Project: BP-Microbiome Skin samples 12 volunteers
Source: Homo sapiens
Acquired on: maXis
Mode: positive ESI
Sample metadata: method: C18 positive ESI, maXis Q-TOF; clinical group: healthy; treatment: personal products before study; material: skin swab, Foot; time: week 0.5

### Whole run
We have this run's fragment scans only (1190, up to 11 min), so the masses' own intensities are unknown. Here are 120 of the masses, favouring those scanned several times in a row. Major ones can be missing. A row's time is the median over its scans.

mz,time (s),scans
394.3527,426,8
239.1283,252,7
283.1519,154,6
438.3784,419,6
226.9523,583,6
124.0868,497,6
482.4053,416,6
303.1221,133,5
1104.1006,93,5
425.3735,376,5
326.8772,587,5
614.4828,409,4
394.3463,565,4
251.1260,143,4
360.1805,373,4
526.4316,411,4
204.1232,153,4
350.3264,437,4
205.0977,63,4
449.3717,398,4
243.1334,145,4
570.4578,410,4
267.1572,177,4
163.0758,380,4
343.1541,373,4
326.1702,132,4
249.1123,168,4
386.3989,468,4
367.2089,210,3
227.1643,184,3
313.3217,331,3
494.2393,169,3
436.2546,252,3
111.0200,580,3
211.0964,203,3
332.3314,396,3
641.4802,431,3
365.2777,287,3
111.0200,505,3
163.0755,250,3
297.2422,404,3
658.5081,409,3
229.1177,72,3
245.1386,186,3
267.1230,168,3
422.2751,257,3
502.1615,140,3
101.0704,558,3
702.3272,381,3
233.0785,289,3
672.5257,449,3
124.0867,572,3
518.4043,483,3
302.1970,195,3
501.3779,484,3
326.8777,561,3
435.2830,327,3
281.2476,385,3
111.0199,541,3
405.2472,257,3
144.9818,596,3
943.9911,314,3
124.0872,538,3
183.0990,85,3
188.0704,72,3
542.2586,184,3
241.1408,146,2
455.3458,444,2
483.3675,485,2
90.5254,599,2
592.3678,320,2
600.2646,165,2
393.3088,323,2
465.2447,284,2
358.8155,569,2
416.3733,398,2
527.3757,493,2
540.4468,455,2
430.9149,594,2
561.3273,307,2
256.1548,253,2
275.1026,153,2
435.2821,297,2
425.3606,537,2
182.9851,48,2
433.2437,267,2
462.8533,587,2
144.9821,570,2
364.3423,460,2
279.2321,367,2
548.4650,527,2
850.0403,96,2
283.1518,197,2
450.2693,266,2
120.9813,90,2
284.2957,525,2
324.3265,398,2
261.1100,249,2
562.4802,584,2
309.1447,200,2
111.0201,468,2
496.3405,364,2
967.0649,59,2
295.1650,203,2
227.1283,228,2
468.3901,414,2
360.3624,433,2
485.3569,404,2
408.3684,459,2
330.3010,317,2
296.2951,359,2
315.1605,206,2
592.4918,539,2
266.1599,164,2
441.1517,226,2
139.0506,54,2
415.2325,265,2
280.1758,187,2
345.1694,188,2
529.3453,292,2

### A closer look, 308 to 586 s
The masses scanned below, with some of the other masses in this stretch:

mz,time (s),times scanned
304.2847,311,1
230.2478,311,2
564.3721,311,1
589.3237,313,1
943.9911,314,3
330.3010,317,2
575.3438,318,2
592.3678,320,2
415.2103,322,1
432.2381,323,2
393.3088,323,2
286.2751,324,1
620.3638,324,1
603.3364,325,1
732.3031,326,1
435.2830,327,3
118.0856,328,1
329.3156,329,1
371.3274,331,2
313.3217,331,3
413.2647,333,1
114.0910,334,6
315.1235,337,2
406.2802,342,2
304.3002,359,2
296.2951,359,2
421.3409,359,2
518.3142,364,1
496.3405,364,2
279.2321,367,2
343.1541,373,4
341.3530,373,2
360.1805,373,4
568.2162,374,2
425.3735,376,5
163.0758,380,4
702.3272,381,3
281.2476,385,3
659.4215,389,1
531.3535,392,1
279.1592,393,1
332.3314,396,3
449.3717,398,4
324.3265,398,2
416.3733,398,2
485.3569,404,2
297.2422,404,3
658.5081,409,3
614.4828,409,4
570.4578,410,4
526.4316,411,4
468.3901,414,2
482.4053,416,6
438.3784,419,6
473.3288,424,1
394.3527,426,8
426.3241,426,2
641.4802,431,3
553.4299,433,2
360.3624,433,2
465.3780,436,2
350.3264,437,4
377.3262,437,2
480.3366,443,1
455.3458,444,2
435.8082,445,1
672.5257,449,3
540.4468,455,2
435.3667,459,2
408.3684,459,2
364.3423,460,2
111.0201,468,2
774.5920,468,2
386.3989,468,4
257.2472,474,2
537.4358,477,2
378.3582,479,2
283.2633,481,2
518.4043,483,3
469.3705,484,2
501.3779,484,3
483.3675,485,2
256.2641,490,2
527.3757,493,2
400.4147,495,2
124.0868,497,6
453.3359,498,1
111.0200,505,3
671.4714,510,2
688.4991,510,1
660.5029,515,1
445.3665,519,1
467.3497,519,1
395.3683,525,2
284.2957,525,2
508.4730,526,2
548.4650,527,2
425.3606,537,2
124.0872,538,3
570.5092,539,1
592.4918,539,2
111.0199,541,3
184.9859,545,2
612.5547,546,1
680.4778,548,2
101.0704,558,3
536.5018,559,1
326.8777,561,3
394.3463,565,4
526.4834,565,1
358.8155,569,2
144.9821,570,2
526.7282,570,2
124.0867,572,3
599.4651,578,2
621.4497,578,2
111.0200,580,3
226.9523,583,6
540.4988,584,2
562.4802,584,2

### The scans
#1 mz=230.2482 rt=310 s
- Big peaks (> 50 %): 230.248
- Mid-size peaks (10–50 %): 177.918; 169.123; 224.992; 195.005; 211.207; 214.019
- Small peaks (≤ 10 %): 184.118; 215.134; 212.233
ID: Best ion formula, uncertain: C14H32NO+. A better scan would help confirm this.

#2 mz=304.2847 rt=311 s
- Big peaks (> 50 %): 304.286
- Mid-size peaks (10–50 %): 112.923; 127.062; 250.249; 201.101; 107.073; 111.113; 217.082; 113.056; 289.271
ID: Best ion formula, uncertain: C17H38NO3+.

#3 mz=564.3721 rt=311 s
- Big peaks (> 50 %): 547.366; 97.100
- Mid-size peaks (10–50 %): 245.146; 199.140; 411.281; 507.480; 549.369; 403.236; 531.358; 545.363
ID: Fragments with one fitting formula: 97.100 C7H13+.

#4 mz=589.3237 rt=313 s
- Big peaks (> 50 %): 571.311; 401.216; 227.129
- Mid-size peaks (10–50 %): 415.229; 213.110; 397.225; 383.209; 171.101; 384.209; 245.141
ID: Best ion formula, uncertain: C29H49O12+. This ion alone may not settle the call.

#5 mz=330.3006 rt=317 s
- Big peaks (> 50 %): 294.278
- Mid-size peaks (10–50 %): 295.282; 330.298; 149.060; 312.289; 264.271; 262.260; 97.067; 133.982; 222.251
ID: Best ion formula, uncertain: C19H40NO3+.

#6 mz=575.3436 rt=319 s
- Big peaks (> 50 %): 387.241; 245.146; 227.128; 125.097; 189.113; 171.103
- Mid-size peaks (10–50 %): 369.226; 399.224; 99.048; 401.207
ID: The ion is C29H51O11+. A better scan would help confirm this.

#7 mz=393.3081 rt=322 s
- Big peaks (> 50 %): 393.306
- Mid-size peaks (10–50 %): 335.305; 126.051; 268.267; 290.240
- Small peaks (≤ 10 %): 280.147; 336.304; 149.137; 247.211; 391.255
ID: Best ion formula, uncertain: C21H42N2NaO3+. This ion alone may not settle the call.

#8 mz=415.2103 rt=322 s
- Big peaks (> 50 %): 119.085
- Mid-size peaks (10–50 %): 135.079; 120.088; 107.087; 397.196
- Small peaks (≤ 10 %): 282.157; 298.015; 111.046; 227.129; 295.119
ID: C24H31O6+; most likely C24H30O6 as [M+H]+. No structure assigned.
Annotated peaks:
  107.087: C8H11+
  119.085: C9H11+
  135.079: C9H11O+
  227.129: C12H19O4+ loss of C12H12O2
  295.119: C15H19O6+ loss of C9H12

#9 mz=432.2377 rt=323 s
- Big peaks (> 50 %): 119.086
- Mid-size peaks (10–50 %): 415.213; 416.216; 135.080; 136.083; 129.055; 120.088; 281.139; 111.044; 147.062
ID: Comes out with scan 8, and the two masses fit one molecule, C24H30O6, as [M+H]+ there and [M+NH4]+ here. So this ion is probably C24H34NO6+.
Annotated peaks:
  111.044: C6H7O2+
  119.086: C9H11+
  129.055: C6H9O3+
  135.080: C9H11O+
  281.139: C15H21O5+ loss of C9H13NO
  415.213: C24H31O6+ loss of NH3

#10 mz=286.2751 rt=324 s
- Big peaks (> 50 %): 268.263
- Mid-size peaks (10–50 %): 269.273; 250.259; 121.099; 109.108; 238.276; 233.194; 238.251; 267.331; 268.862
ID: C17H36NO2+; most likely C17H35NO2 as [M+H]+. No structure assigned.
Annotated peaks:
  238.251: C16H32N+ loss of CH4O2
  268.263: C17H34NO+ loss of H2O

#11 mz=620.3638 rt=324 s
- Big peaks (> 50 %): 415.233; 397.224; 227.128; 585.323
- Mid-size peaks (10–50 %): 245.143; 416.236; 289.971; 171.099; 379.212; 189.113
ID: Best ion formula, uncertain: C30H54NO12+. This ion alone may not settle the call.
Annotated peaks:
  189.113: C9H17O4+
  227.128: C12H19O4+
  397.224: C21H33O7+
  415.233: C21H35O8+
  585.323: C30H49O11+ loss of H2O + NH3

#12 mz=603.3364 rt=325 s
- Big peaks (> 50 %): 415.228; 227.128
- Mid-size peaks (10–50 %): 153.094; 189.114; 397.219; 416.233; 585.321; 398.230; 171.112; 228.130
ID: Best ion formula, uncertain: C30H51O12+. A better scan would help confirm this. Much of the strong signal is not assigned to this ion.

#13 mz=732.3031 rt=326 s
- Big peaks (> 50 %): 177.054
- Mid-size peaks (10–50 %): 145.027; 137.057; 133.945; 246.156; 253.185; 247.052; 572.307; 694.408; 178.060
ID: Best ion formula, uncertain: C40H46NO12+. This ion alone may not settle the call.
Annotated peaks:
  145.027: C9H5O2+
  177.054: C10H9O3+

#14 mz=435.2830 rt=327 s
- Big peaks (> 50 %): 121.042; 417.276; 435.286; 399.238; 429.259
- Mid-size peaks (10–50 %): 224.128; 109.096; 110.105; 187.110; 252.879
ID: Best ion formula, uncertain: C24H39N2O5+. A better scan would help confirm this.

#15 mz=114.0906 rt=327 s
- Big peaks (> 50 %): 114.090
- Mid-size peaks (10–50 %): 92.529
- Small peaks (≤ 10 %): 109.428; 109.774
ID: Best ion formula, uncertain: C6H12NO+. A better scan would help confirm this.

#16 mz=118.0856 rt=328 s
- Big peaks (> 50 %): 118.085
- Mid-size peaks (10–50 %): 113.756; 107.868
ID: Best ion formula, uncertain: C5H12NO2+. A better scan would help confirm this.

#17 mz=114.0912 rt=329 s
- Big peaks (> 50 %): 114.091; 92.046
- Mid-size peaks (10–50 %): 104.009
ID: Best ion formula, uncertain: C6H12NO+.

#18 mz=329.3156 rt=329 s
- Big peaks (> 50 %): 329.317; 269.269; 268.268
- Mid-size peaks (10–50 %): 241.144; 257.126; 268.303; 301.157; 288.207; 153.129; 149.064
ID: The ion is C19H41N2O2+. A better scan would help confirm this. Much of the strong signal is not assigned to this ion.

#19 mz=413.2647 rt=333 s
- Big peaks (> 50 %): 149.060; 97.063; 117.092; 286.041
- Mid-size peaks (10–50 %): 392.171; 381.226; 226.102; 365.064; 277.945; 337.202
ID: Best ion formula, uncertain: C24H38NaO4+. This ion alone may not settle the call. Much of the strong signal is not assigned to this ion.

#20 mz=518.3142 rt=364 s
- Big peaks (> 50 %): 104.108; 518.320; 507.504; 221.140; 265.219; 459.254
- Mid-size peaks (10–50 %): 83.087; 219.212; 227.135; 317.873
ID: Fragments with one fitting formula: 104.108 C5H14NO+. Commonly read as 104.108 (choline), though other structures fit.

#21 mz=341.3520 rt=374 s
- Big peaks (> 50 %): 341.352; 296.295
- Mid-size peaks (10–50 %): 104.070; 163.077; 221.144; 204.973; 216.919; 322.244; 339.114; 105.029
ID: Neutral losses: C2H7N to 296.295. Fragments with one fitting formula: 104.070 C4H10NO2+.

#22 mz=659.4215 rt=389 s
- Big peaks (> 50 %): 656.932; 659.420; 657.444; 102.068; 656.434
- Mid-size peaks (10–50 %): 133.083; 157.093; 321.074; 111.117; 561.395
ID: Fragments with one fitting formula: 111.117 C8H15+.

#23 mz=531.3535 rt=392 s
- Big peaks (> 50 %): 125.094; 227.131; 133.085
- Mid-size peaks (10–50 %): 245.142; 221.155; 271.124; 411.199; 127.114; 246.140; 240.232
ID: Best ion formula, uncertain: C26H52NaO9+. This ion alone may not settle the call. Much of the strong signal is not assigned to this ion.

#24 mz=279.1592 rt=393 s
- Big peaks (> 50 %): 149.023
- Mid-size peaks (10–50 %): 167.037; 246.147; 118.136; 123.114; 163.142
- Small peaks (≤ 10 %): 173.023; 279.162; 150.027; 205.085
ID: C16H23O4+; most likely C16H22O4 as [M+H]+. No structure assigned. Likely class: Benzene and substituted derivatives.
Annotated peaks:
  149.023: C8H5O3+ loss of C8H18O
  205.085: C12H13O3+ loss of C4H10O
  279.162: precursor

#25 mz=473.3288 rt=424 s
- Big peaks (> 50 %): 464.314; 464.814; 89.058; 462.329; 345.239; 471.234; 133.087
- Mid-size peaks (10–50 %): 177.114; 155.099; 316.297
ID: Fragments with one fitting formula: 89.058 C4H9O2+. Commonly read as 89.058 (polyethylene glycol unit), though other structures fit.

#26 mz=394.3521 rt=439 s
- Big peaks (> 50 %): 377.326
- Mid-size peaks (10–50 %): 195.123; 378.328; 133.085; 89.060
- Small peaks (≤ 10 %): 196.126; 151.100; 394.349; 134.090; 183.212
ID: C21H48NO5+; most likely C21H44O5 as [M+NH4]+. No structure assigned. Likely class: Organooxygen compounds.
Annotated peaks:
  195.123: C8H19O5+ loss of C13H29N
  377.326: C21H45O5+ loss of NH3
  394.349: precursor
Chance of each structure for C21H44O5 [M+NH4]+:
  2-[2-[2-(2-tridecoxyethoxy)ethoxy]ethoxy]ethanol, CCCCCCCCCCCCCOCCOCCOCCOCCO: 0.24
  2-[2-[2-[2-(11-methyldodecoxy)ethoxy]ethoxy]ethoxy]ethanol, CC(C)CCCCCCCCCCOCCOCCOCCOCCO: 0.10
  CCCCCCCCCC(C)CCOCCOCCOCCOCCO (in silico): 0.03
  other: 0.63

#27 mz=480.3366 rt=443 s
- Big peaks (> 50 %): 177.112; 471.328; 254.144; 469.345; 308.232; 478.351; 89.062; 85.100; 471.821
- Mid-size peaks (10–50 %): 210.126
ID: Best ion formula, uncertain: C27H46NO6+. This spectrum alone may not be enough to confirm it. Much of the strong signal is not assigned to this ion.

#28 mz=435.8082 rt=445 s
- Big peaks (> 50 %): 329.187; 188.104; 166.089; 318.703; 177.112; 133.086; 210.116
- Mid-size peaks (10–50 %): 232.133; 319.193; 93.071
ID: Fragments with one fitting formula: 93.071 C7H9+.

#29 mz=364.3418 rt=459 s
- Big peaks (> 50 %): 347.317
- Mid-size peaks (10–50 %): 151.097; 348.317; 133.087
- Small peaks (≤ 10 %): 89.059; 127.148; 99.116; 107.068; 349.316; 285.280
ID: C20H46NO4+; most likely C20H42O4 as [M+NH4]+. No structure assigned.
Annotated peaks:
  99.116: C7H15+
  127.148: C9H19+
  151.097: C6H15O4+
  285.280: C18H37O2+
  347.317: C20H43O4+ loss of NH3
Chance of each structure for C20H42O4 [M+NH4]+:
  2-[2-(2-tetradecoxyethoxy)ethoxy]ethanol, CCCCCCCCCCCCCCOCCOCCOCCO: 0.47
  other: 0.53

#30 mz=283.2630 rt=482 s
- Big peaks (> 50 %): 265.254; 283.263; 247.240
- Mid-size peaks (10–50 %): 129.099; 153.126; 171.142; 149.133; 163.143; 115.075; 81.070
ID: Lipid FA 18:1 (C18H34O2, [M+H]+); chains and positions are not fixed.
Annotated peaks:
  81.070: C6H9+
  115.075: C6H11O2+ loss of C12H24
  149.133: C11H17+
  153.126: C10H17O+ loss of C8H18O
  247.240: C18H31+ loss of 2 H2O
  265.254: C18H33O+ loss of H2O
  283.263: precursor

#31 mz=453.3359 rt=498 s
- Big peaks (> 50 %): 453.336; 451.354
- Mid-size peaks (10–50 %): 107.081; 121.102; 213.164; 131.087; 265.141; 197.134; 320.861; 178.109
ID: Best ion formula, uncertain: C30H45O3+. Much of the strong signal is not assigned to this ion.

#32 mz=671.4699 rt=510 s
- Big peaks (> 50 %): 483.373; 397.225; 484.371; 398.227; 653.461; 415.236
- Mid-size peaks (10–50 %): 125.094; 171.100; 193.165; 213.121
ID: Neutral losses: H2O to 653.461.

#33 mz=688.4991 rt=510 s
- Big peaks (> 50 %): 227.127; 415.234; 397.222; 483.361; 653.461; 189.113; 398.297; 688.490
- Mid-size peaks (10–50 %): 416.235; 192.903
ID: Neutral losses: H2O + NH3 to 653.461.

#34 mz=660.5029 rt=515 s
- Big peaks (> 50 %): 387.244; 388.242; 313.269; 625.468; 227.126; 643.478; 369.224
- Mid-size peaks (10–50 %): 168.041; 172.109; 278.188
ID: Neutral losses: NH3 to 643.478, H2O + NH3 to 625.468.

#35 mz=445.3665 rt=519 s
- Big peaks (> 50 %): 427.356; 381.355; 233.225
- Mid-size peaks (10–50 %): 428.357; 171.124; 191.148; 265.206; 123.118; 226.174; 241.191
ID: Best ion formula, uncertain: C29H49O3+. Much of the strong signal is not assigned to this ion.

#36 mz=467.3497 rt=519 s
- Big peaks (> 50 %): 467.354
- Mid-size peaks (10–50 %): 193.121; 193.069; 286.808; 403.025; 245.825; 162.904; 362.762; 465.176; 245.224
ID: Best ion formula, uncertain: C29H48NaO3+. This ion alone may not settle the call. Much of the strong signal is not assigned to this ion.

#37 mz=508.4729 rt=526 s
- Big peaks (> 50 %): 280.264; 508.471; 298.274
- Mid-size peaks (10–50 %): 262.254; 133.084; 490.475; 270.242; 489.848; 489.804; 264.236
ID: Best ion formula, uncertain: C32H62NO3+. Much of the strong signal is not assigned to this ion.

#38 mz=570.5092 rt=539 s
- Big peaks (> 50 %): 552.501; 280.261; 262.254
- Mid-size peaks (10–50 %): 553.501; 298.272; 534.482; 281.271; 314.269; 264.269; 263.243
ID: Best ion formula, uncertain: C34H68NO5+.
Annotated peaks:
  262.254: C18H32N+
  264.269: C18H34N+
  280.261: C18H34NO+
  298.272: C18H36NO2+
  314.269: C18H36NO3+
  552.501: C34H66NO4+ loss of H2O

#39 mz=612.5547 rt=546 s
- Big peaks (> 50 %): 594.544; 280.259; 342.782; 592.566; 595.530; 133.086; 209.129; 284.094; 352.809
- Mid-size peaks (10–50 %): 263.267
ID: Best ion formula, uncertain: C37H74NO5+. Much of the strong signal is not assigned to this ion.

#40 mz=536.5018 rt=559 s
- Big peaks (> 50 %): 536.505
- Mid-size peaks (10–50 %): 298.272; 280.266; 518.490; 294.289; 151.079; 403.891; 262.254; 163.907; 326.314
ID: Best ion formula, uncertain: C34H66NO3+. A better scan would help confirm this.

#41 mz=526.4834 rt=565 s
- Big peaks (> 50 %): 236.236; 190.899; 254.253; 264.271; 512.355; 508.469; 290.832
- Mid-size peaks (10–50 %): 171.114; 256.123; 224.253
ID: Best ion formula, uncertain: C32H64NO4+. Much of the strong signal is not assigned to this ion.

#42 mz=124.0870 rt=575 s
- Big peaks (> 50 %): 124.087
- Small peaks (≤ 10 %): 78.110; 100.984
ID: Best ion formula, uncertain: C6H10N3+. A better scan would help confirm this.

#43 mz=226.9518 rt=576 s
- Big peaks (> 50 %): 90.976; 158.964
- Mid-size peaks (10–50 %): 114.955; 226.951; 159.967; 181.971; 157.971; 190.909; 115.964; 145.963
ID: Likely salt cluster ion. A better scan would help confirm this.

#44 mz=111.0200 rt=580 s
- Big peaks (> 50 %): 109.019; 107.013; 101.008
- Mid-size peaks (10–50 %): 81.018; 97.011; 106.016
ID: Best ion formula, uncertain: C2H8O3P+. A better scan would help confirm this. Much of the strong signal is not assigned to this ion.

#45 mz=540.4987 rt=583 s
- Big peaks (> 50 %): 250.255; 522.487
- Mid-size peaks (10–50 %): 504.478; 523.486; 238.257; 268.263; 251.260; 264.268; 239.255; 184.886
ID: The ion is C33H66NO4+.
Annotated peaks:
  250.255: C17H32N+
  264.268: C18H34N+
  268.263: C17H34NO+
  504.478: C33H62NO2+ loss of 2 H2O
  522.487: C33H64NO3+ loss of H2O

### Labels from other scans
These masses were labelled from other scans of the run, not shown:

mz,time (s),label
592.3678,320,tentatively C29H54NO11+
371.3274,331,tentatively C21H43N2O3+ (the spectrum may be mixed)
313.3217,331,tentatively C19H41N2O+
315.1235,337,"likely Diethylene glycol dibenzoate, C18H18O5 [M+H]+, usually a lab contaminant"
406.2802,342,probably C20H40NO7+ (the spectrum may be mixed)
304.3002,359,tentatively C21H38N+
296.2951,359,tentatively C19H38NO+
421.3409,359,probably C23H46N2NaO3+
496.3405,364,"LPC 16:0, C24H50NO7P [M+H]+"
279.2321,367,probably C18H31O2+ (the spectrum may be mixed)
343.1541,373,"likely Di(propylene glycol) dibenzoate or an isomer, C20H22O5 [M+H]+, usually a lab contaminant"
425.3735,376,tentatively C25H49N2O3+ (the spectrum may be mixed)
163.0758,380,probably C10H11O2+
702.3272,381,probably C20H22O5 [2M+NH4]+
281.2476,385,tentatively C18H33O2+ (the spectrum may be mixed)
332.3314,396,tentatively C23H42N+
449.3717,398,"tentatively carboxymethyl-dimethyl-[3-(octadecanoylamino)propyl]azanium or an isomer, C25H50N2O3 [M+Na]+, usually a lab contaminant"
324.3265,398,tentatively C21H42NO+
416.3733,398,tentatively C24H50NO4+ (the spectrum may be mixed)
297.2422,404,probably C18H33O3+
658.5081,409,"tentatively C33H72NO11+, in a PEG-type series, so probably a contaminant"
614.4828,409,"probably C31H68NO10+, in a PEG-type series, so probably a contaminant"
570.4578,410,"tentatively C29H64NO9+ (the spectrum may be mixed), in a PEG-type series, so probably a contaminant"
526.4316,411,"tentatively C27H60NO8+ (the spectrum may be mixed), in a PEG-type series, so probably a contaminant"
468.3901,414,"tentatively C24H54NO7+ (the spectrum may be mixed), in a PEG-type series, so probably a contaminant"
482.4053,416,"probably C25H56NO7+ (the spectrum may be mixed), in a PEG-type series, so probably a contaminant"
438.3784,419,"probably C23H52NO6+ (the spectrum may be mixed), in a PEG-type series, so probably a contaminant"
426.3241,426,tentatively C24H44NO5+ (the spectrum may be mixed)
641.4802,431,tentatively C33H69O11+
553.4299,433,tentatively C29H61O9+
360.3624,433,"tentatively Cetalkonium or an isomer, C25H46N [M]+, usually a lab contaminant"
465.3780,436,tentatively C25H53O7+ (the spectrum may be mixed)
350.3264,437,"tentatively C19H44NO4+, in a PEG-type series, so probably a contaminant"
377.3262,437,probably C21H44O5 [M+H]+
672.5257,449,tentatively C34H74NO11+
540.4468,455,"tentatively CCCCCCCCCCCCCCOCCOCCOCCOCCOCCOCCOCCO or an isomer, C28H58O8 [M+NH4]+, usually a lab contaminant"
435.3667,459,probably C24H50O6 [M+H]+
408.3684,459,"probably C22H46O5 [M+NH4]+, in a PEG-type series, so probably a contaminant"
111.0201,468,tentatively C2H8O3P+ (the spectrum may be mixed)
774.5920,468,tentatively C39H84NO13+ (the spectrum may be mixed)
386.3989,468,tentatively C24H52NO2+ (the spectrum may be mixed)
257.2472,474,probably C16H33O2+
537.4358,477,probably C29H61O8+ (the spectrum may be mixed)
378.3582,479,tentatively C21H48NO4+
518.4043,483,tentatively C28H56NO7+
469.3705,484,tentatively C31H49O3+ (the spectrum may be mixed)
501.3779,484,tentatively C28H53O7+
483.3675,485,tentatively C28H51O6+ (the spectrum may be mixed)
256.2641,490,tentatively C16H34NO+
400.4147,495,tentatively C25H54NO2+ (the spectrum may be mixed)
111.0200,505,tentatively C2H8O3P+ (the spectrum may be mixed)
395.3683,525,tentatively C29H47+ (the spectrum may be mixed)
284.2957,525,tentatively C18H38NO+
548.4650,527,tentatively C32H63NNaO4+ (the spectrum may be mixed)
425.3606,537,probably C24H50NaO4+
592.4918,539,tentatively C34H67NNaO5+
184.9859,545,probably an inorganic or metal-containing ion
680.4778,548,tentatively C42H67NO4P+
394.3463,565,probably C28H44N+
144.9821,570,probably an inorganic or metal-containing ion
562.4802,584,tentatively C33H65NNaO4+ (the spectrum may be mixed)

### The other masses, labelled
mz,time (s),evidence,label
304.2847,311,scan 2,tentatively C17H38NO3+
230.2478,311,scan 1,tentatively C14H32NO+
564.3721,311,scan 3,not assigned
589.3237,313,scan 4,tentatively C29H49O12+
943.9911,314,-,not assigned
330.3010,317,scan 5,tentatively C19H40NO3+
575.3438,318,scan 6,probably C29H51O11+
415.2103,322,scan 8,probably C24H30O6 [M+H]+
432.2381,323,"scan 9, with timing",probably [M+NH4]+ of the molecule that gives 415.2103 (C24H30O6)
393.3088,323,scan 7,tentatively C21H42N2NaO3+
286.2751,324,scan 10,probably C17H35NO2 [M+H]+
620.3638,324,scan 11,tentatively C30H54NO12+
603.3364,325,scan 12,tentatively C30H51O12+ (the spectrum may be mixed)
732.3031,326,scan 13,tentatively C40H46NO12+
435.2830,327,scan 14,tentatively C24H39N2O5+
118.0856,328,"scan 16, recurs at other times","tentatively C5H12NO2+ (perhaps background, or a peak's tail)"
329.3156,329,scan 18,probably C19H41N2O2+ (the spectrum may be mixed)
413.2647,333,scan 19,tentatively C24H38NaO4+ (the spectrum may be mixed)
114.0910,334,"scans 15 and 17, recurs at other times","tentatively C6H12NO+ (perhaps background, or a peak's tail)"
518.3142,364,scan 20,not assigned
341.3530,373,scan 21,not assigned
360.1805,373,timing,"probably [M+NH4]+ of the molecule that gives 343.1541 (likely Di(propylene glycol) dibenzoate or an isomer), usually a lab contaminant"
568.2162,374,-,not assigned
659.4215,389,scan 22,not assigned
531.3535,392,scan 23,tentatively C26H52NaO9+ (the spectrum may be mixed)
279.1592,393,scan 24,probably C16H22O4 [M+H]+
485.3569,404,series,"probably an ethoxylated polymer, in a series with steps of C2H4O"
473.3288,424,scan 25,not assigned
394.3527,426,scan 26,"probably C21H44O5 [M+NH4]+, in a PEG-type series, so probably a contaminant"
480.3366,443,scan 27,tentatively C27H46NO6+ (the spectrum may be mixed)
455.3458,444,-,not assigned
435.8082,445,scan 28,not assigned
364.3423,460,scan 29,"probably C20H42O4 [M+NH4]+, in a PEG-type series, so probably a contaminant"
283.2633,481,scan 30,"FA 18:1, C18H34O2 [M+H]+"
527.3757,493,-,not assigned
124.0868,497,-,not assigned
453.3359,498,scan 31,tentatively C30H45O3+ (the spectrum may be mixed)
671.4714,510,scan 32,not assigned
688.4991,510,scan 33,not assigned
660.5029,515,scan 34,not assigned
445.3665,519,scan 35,tentatively C29H49O3+ (the spectrum may be mixed)
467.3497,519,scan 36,tentatively C29H48NaO3+ (the spectrum may be mixed)
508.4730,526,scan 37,tentatively C32H62NO3+ (the spectrum may be mixed)
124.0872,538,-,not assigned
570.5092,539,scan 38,tentatively C34H68NO5+
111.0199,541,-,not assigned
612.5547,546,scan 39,tentatively C37H74NO5+ (the spectrum may be mixed)
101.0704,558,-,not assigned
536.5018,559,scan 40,tentatively C34H66NO3+
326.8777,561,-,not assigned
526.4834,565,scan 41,tentatively C32H64NO4+ (the spectrum may be mixed)
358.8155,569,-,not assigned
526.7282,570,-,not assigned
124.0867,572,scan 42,tentatively C6H10N3+
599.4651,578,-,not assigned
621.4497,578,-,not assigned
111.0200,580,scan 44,tentatively C2H8O3P+ (the spectrum may be mixed)
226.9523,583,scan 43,probably a salt cluster ion
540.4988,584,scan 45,C33H66NO4+

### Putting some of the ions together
- At 322 s, 2 masses probably come from one molecule, C24H30O6: 415.2103 [M+H]+ and 432.2381 [M+NH4]+.
- At 373 s, 2 masses probably come from one molecule, likely Di(propylene glycol) dibenzoate or an isomer (C20H22O5), usually a lab contaminant: 343.1541 [M+H]+ and 360.1805 [M+NH4]+.